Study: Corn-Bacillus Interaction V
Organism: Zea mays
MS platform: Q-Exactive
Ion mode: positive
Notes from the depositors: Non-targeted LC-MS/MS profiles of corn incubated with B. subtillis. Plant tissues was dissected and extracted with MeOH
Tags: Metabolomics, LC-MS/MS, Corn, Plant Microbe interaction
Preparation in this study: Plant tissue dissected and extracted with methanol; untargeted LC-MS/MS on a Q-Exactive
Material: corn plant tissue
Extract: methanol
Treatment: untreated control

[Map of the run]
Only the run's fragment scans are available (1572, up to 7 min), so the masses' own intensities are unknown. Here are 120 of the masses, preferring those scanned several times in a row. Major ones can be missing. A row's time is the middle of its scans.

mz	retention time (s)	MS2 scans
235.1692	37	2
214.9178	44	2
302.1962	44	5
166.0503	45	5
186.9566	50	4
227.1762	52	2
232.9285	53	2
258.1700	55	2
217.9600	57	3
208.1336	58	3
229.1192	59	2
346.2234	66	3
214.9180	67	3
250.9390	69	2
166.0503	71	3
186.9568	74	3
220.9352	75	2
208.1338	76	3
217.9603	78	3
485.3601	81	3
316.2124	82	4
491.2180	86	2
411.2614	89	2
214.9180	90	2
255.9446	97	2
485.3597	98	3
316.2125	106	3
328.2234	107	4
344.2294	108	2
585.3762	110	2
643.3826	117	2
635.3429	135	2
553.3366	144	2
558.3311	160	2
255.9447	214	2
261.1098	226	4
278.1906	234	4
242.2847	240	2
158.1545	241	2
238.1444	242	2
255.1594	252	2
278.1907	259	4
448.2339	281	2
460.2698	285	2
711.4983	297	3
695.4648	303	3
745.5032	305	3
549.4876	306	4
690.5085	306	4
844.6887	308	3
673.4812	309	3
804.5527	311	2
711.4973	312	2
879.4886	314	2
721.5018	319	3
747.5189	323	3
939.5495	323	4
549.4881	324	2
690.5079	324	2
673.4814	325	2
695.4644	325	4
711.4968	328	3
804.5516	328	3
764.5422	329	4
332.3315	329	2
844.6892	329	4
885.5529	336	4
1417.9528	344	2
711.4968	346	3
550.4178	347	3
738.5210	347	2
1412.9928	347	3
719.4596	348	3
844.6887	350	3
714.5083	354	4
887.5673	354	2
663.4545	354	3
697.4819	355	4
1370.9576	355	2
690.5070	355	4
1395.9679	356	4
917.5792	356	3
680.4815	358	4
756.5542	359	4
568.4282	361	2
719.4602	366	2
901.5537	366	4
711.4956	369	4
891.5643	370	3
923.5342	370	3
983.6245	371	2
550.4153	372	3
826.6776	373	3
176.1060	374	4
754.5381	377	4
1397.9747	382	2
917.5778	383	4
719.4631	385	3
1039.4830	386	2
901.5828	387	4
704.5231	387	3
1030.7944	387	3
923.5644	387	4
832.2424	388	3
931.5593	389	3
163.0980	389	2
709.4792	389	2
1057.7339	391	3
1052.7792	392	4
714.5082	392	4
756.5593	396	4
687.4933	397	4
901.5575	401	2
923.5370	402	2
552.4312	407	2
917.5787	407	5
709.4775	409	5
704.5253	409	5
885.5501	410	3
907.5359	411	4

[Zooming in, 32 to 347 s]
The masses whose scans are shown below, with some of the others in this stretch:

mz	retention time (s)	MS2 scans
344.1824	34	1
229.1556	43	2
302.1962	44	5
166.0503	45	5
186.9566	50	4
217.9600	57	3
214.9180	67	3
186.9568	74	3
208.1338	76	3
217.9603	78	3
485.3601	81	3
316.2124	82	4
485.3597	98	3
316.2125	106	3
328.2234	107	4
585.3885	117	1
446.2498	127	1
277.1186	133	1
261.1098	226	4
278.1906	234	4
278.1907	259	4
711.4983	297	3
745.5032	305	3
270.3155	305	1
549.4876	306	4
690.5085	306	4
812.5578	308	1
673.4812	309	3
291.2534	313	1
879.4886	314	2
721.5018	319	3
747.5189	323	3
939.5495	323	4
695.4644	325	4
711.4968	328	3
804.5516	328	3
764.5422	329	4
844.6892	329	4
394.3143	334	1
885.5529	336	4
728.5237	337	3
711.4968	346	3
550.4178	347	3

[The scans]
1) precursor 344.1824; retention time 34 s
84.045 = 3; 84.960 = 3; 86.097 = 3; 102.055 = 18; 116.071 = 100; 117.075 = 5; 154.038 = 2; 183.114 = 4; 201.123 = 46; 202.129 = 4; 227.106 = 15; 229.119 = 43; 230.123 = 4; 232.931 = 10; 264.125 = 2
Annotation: Tentatively Val-Glu-Pro, CC(C)C(N)C(=O)NC(CCC(=O)O)C(=O)N1CCCC1C(=O)O or a related isomer (C15H25N3O6, [M+H]+). (p = 0.65). Class: Carboxylic acids and derivatives.
Peak assignments:
- 102.055 = C4H8NO2+
- 116.071 = C5H10NO2+
- 201.123 = C9H17N2O3+
- 227.106 = C13H13N3O+•
- 229.119 = C10H17N2O4+

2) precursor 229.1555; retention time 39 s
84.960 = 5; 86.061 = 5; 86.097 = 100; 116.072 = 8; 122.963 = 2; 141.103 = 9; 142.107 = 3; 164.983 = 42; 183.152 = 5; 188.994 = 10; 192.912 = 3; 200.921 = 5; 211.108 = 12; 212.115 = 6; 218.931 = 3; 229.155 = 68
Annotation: Ion formula probably C11H21N2O3+. (p = 0.51). Class: Carboxylic acids and derivatives.
Peak assignments:
- 86.061 = C4H8NO+
- 86.097 = C5H12N+
- 116.072 = C5H10NO2+
- 141.103 = C7H13N2O+ (C4H8O2 lost)
- 229.155 = precursor

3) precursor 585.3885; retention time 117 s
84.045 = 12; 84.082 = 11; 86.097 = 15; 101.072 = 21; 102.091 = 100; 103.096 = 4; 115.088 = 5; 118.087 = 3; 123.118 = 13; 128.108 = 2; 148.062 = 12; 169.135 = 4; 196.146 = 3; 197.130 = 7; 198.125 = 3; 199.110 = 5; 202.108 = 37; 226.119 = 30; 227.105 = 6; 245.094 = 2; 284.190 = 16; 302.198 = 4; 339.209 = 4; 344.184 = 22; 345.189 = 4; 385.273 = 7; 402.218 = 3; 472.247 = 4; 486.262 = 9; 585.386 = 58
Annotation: Low-mass fragments fit 115.088 C5H11N2O+, 86.097 C5H12N+, 84.082 C5H10N+, 84.045 C4H6NO+.

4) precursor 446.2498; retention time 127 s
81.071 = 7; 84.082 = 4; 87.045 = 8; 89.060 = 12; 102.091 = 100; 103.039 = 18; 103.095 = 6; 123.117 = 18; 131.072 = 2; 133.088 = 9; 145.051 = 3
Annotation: Low-mass fragments fit 123.117 C9H15+, 103.039 C4H7O3+, 89.060 C4H9O2+, 87.045 C4H7O2+, 81.071 C6H9+. Ranked ion formulas (unconfirmed): C20H36N3O8+, score 0.14.

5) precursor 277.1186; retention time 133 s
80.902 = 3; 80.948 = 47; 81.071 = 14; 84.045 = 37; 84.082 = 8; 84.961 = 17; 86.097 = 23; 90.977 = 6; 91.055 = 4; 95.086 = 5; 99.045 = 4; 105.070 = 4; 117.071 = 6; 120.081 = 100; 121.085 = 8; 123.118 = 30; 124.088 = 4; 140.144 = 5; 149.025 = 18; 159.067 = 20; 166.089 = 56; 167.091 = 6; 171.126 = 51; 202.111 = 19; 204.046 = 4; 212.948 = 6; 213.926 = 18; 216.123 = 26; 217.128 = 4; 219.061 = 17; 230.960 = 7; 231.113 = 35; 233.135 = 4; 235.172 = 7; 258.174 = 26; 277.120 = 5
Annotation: Ion C14H17N2O4+, likely [M+H]+ of C14H16N2O4; structure open.

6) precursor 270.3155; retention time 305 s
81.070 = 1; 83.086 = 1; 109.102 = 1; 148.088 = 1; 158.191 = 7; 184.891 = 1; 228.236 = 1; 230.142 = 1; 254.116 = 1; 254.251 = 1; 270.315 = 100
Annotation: Composition C18H40N+; not identified further. (p = 0.99).
Peak assignments:
- 83.086 = C6H11+
- 158.191 = C10H24N+
- 270.315 = precursor

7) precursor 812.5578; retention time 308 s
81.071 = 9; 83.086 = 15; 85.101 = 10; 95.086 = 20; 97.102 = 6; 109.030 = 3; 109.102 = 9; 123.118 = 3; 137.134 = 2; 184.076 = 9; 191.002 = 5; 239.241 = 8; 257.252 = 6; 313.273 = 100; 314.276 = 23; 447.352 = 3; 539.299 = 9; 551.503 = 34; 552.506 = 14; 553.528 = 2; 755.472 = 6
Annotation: sulfoquinovosyldiacylglycerol; SQDG 16:0_16:0; C41H78O12S; [M+NH4]+.
Peak assignments:
- 81.071 = C6H9+
- 83.086 = C6H11+
- 85.101 = C6H13+
- 95.086 = C7H11+
- 97.102 = C7H13+
- 109.102 = C8H13+
- 191.002 = C6H7O5S+
- 313.273 = C19H37O3+
- 551.503 = C35H67O4+

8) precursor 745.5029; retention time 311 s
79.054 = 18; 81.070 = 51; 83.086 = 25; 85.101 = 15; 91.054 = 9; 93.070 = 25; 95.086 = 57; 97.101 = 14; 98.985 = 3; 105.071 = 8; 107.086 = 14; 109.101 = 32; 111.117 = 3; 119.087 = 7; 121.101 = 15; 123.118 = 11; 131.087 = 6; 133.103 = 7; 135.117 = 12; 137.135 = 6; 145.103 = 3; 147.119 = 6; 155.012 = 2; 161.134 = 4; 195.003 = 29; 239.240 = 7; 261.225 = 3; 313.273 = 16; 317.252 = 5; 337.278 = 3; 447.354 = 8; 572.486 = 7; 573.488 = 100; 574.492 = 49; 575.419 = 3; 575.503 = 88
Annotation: Ion C38H75NaO10P+, likely [M+Na]+ of C38H75O10P; structure open. (p = 0.82). Class: Glycerophospholipids. This scan alone may not settle the call.
Peak assignments:
- 79.054 = C6H7+
- 81.070 = C6H9+
- 83.086 = C6H11+
- 85.101 = C6H13+
- 91.054 = C7H7+
- 93.070 = C7H9+
- 95.086 = C7H11+
- 97.101 = C7H13+
- 107.086 = C8H11+
- 109.101 = C8H13+
- 121.101 = C9H13+
- 135.117 = C10H15+
- 195.003 = C3H9NaO6P+
- 313.273 = C19H37O3+

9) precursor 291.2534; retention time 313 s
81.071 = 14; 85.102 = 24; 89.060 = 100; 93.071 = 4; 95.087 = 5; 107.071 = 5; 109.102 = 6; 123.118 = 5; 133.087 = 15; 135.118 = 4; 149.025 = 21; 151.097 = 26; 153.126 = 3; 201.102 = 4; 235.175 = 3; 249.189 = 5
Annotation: Ion C16H35O4+, likely [M+H]+ of C16H34O4; structure open. (p = 0.95). Class: Organooxygen compounds.
Peak assignments:
- 81.071 = C6H9+
- 85.102 = C6H13+
- 95.087 = C7H11+
- 107.071 = C4H11O3+
- 123.118 = C9H15+
- 135.118 = C10H15+
- 151.097 = C6H15O4+

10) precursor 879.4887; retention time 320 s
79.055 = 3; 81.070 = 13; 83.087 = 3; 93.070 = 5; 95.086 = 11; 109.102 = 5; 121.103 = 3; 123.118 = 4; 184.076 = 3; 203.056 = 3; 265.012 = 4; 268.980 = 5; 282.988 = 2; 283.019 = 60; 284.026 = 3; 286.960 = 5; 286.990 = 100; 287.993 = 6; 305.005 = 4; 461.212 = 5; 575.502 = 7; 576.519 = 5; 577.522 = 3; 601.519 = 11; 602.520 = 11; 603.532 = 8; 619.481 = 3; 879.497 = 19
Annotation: Low-mass fragments fit 109.102 C8H13+, 95.086 C7H11+, 93.070 C7H9+, 81.070 C6H9+.

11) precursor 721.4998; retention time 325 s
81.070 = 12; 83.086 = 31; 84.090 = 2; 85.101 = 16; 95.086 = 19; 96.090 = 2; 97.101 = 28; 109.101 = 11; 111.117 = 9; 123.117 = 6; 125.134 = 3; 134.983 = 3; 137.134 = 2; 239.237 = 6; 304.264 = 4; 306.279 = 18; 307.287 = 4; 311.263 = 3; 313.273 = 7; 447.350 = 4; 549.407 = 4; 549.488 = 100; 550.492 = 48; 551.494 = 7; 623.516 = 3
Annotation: Ion C38H74O10P+, likely [M+H]+ of C38H73O10P; structure open. (p = 0.90).
Peak assignments:
- 81.070 = C6H9+
- 83.086 = C6H11+
- 85.101 = C6H13+
- 95.086 = C7H11+
- 97.101 = C7H13+
- 109.101 = C8H13+
- 111.117 = C8H15+
- 123.117 = C9H15+
- 239.237 = C16H31O+
- 313.273 = C19H37O3+
- 549.488 = C35H65O4+

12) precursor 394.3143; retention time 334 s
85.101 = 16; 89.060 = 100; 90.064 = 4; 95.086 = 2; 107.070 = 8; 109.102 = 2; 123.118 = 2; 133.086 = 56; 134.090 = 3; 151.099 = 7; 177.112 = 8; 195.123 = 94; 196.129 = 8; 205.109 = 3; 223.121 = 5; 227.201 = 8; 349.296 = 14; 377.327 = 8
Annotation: Ion C20H44NO6+, likely [M+NH4]+ of C20H40O6; structure open. (p = 0.92). Class: Carboxylic acids and derivatives.
Possible structures for C20H40O6 [M+NH4]+ (probability):
- 0.11 CCCCCCCCCCCOCCOCCOCCOCCOC=O (in silico)
- 0.03 CCCCCCCCC=COCCOCCOCCOCCOCCO (in silico)
- 0.86 not listed
Peak assignments:
- 85.101 = C6H13+
- 89.060 = C4H9O2+
- 107.070 = C4H11O3+
- 133.086 = C6H13O3+
- 177.112 = C8H17O4+
- 195.123 = C8H19O5+
- 349.296 = C19H41O5+ (CH3NO lost)

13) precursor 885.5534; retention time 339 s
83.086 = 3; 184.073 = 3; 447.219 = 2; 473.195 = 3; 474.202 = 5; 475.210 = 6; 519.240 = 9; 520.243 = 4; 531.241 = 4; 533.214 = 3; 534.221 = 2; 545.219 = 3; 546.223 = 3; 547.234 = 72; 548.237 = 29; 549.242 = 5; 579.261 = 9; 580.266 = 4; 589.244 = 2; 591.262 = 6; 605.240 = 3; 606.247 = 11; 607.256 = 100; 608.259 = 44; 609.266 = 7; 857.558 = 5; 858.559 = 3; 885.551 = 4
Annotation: Ion C55H73N4O6+, likely [M+H]+ of C55H72N4O6; structure open. (p = 0.88). Class: Tetrapyrroles and derivatives.
Peak assignments:
- 474.202 = C27H28N3O5+
- 519.240 = C32H31N4O3+
- 531.241 = C33H31N4O3+
- 547.234 = C33H31N4O4+
- 579.261 = C34H35N4O5+
- 591.262 = C35H35N4O5+
- 606.247 = C35H34N4O6+•
- 607.256 = C35H35N4O6+
- 857.558 = C54H73N4O5+ (CO lost)
- 885.551 = precursor

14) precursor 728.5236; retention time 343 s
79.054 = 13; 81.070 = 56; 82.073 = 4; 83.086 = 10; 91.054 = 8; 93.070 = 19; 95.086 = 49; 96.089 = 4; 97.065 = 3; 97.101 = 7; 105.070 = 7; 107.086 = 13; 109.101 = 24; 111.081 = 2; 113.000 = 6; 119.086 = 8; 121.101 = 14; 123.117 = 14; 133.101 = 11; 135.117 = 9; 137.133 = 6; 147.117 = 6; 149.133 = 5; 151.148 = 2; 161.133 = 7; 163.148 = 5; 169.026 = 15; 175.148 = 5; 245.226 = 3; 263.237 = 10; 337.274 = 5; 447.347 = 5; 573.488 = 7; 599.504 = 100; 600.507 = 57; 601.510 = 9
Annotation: Likely CCCCCC=CCC=CCCCCCCCC(=O)OCC(COP(=O)(O)OC)OC(=O)CCCCCCCC=CCC=CCCCCC or a close isomer (C40H71O8P, [M+NH4]+). (p = 0.72).
Peak assignments:
- 79.054 = C6H7+
- 81.070 = C6H9+
- 83.086 = C6H11+
- 91.054 = C7H7+
- 93.070 = C7H9+
- 95.086 = C7H11+
- 97.101 = C7H13+
- 105.070 = C8H9+
- 107.086 = C8H11+
- 109.101 = C8H13+
- 113.000 = CH6O4P+
- 119.086 = C9H11+
- 121.101 = C9H13+
- 123.117 = C9H15+
- 133.101 = C10H13+
- 135.117 = C10H15+
- 137.133 = C10H17+
- 147.117 = C11H15+
- 149.133 = C11H17+
- 161.133 = C12H17+
- 163.148 = C12H19+
- 169.026 = C4H10O5P+
- 175.148 = C13H19+
- 263.237 = C18H31O+
- 337.274 = C21H37O3+
- 447.347 = C28H47O4+
- 573.488 = C37H65O4+
- 599.504 = C39H67O4+

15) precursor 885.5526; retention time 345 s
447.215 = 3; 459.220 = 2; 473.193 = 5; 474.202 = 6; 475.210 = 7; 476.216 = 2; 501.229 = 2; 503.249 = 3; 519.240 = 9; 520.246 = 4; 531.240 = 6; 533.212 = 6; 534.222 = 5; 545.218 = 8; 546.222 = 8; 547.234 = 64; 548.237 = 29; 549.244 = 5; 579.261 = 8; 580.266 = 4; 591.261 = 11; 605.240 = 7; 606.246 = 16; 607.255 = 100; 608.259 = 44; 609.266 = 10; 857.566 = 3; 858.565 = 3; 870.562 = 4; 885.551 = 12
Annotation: Ion C55H73N4O6+, likely [M+H]+ of C55H72N4O6; structure open. (p = 0.87). Class: Tetrapyrroles and derivatives.
Peak assignments:
- 474.202 = C27H28N3O5+
- 475.210 = C29H31O6+
- 519.240 = C32H31N4O3+
- 531.240 = C33H31N4O3+
- 545.218 = C33H29N4O4+
- 547.234 = C33H31N4O4+
- 579.261 = C34H35N4O5+
- 591.261 = C35H35N4O5+
- 605.240 = C35H33N4O6+
- 606.246 = C35H34N4O6+•
- 607.255 = C35H35N4O6+
- 885.551 = precursor

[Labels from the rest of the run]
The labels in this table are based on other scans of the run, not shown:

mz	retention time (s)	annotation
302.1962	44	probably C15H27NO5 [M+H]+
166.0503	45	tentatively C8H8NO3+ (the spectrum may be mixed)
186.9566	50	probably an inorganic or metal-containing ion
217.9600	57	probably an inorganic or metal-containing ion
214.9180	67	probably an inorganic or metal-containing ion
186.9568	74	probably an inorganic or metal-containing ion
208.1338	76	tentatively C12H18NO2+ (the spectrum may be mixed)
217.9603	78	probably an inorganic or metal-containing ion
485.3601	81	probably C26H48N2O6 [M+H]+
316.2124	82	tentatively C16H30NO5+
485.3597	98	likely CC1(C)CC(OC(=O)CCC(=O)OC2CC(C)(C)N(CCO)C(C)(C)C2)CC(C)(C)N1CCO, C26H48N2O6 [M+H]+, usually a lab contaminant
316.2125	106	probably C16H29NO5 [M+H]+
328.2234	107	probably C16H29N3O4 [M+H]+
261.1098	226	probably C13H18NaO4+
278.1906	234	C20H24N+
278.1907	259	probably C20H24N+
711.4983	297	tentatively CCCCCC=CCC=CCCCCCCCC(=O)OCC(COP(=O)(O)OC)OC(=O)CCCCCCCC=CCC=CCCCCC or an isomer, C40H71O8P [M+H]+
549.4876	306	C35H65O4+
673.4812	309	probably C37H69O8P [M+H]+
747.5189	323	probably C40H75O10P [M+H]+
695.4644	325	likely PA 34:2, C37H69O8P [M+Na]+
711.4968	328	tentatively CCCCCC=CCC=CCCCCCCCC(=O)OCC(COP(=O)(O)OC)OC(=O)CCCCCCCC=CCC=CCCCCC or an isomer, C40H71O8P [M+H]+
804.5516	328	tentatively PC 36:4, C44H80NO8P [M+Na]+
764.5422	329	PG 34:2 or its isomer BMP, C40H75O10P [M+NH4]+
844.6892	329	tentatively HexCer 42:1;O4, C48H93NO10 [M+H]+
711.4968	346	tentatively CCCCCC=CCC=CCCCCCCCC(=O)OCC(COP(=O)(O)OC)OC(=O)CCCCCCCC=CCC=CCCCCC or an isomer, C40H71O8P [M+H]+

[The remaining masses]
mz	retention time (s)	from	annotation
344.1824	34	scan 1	tentatively Val-Glu-Pro or an isomer, C15H25N3O6 [M+H]+
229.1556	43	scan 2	tentatively C11H21N2O3+
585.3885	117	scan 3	unknown
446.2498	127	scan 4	unknown
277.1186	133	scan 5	probably C14H16N2O4 [M+H]+
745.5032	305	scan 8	probably C38H75O10P [M+Na]+
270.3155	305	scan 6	C18H40N+
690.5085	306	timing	probably [M+NH4]+ of the molecule that gives 673.4812 (C37H69O8P)
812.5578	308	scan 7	SQDG 16:0_16:0, C41H78O12S [M+NH4]+
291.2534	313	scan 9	probably C16H34O4 [M+H]+
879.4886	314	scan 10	unknown
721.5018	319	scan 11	probably C38H73O10P [M+H]+
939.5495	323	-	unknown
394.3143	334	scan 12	probably C20H40O6 [M+NH4]+
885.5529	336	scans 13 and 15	probably C55H72N4O6 [M+H]+
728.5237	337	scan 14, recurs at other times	likely CCCCCC=CCC=CCCCCCCCC(=O)OCC(COP(=O)(O)OC)OC(=O)CCCCCCCC=CCC=CCCCCC or an isomer, C40H71O8P [M+NH4]+ (perhaps background, or a peak's tail)
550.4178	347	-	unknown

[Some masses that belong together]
- At 309 s, 2 masses probably come from one molecule, C37H69O8P: 673.4812 [M+H]+ and 690.5085 [M+NH4]+.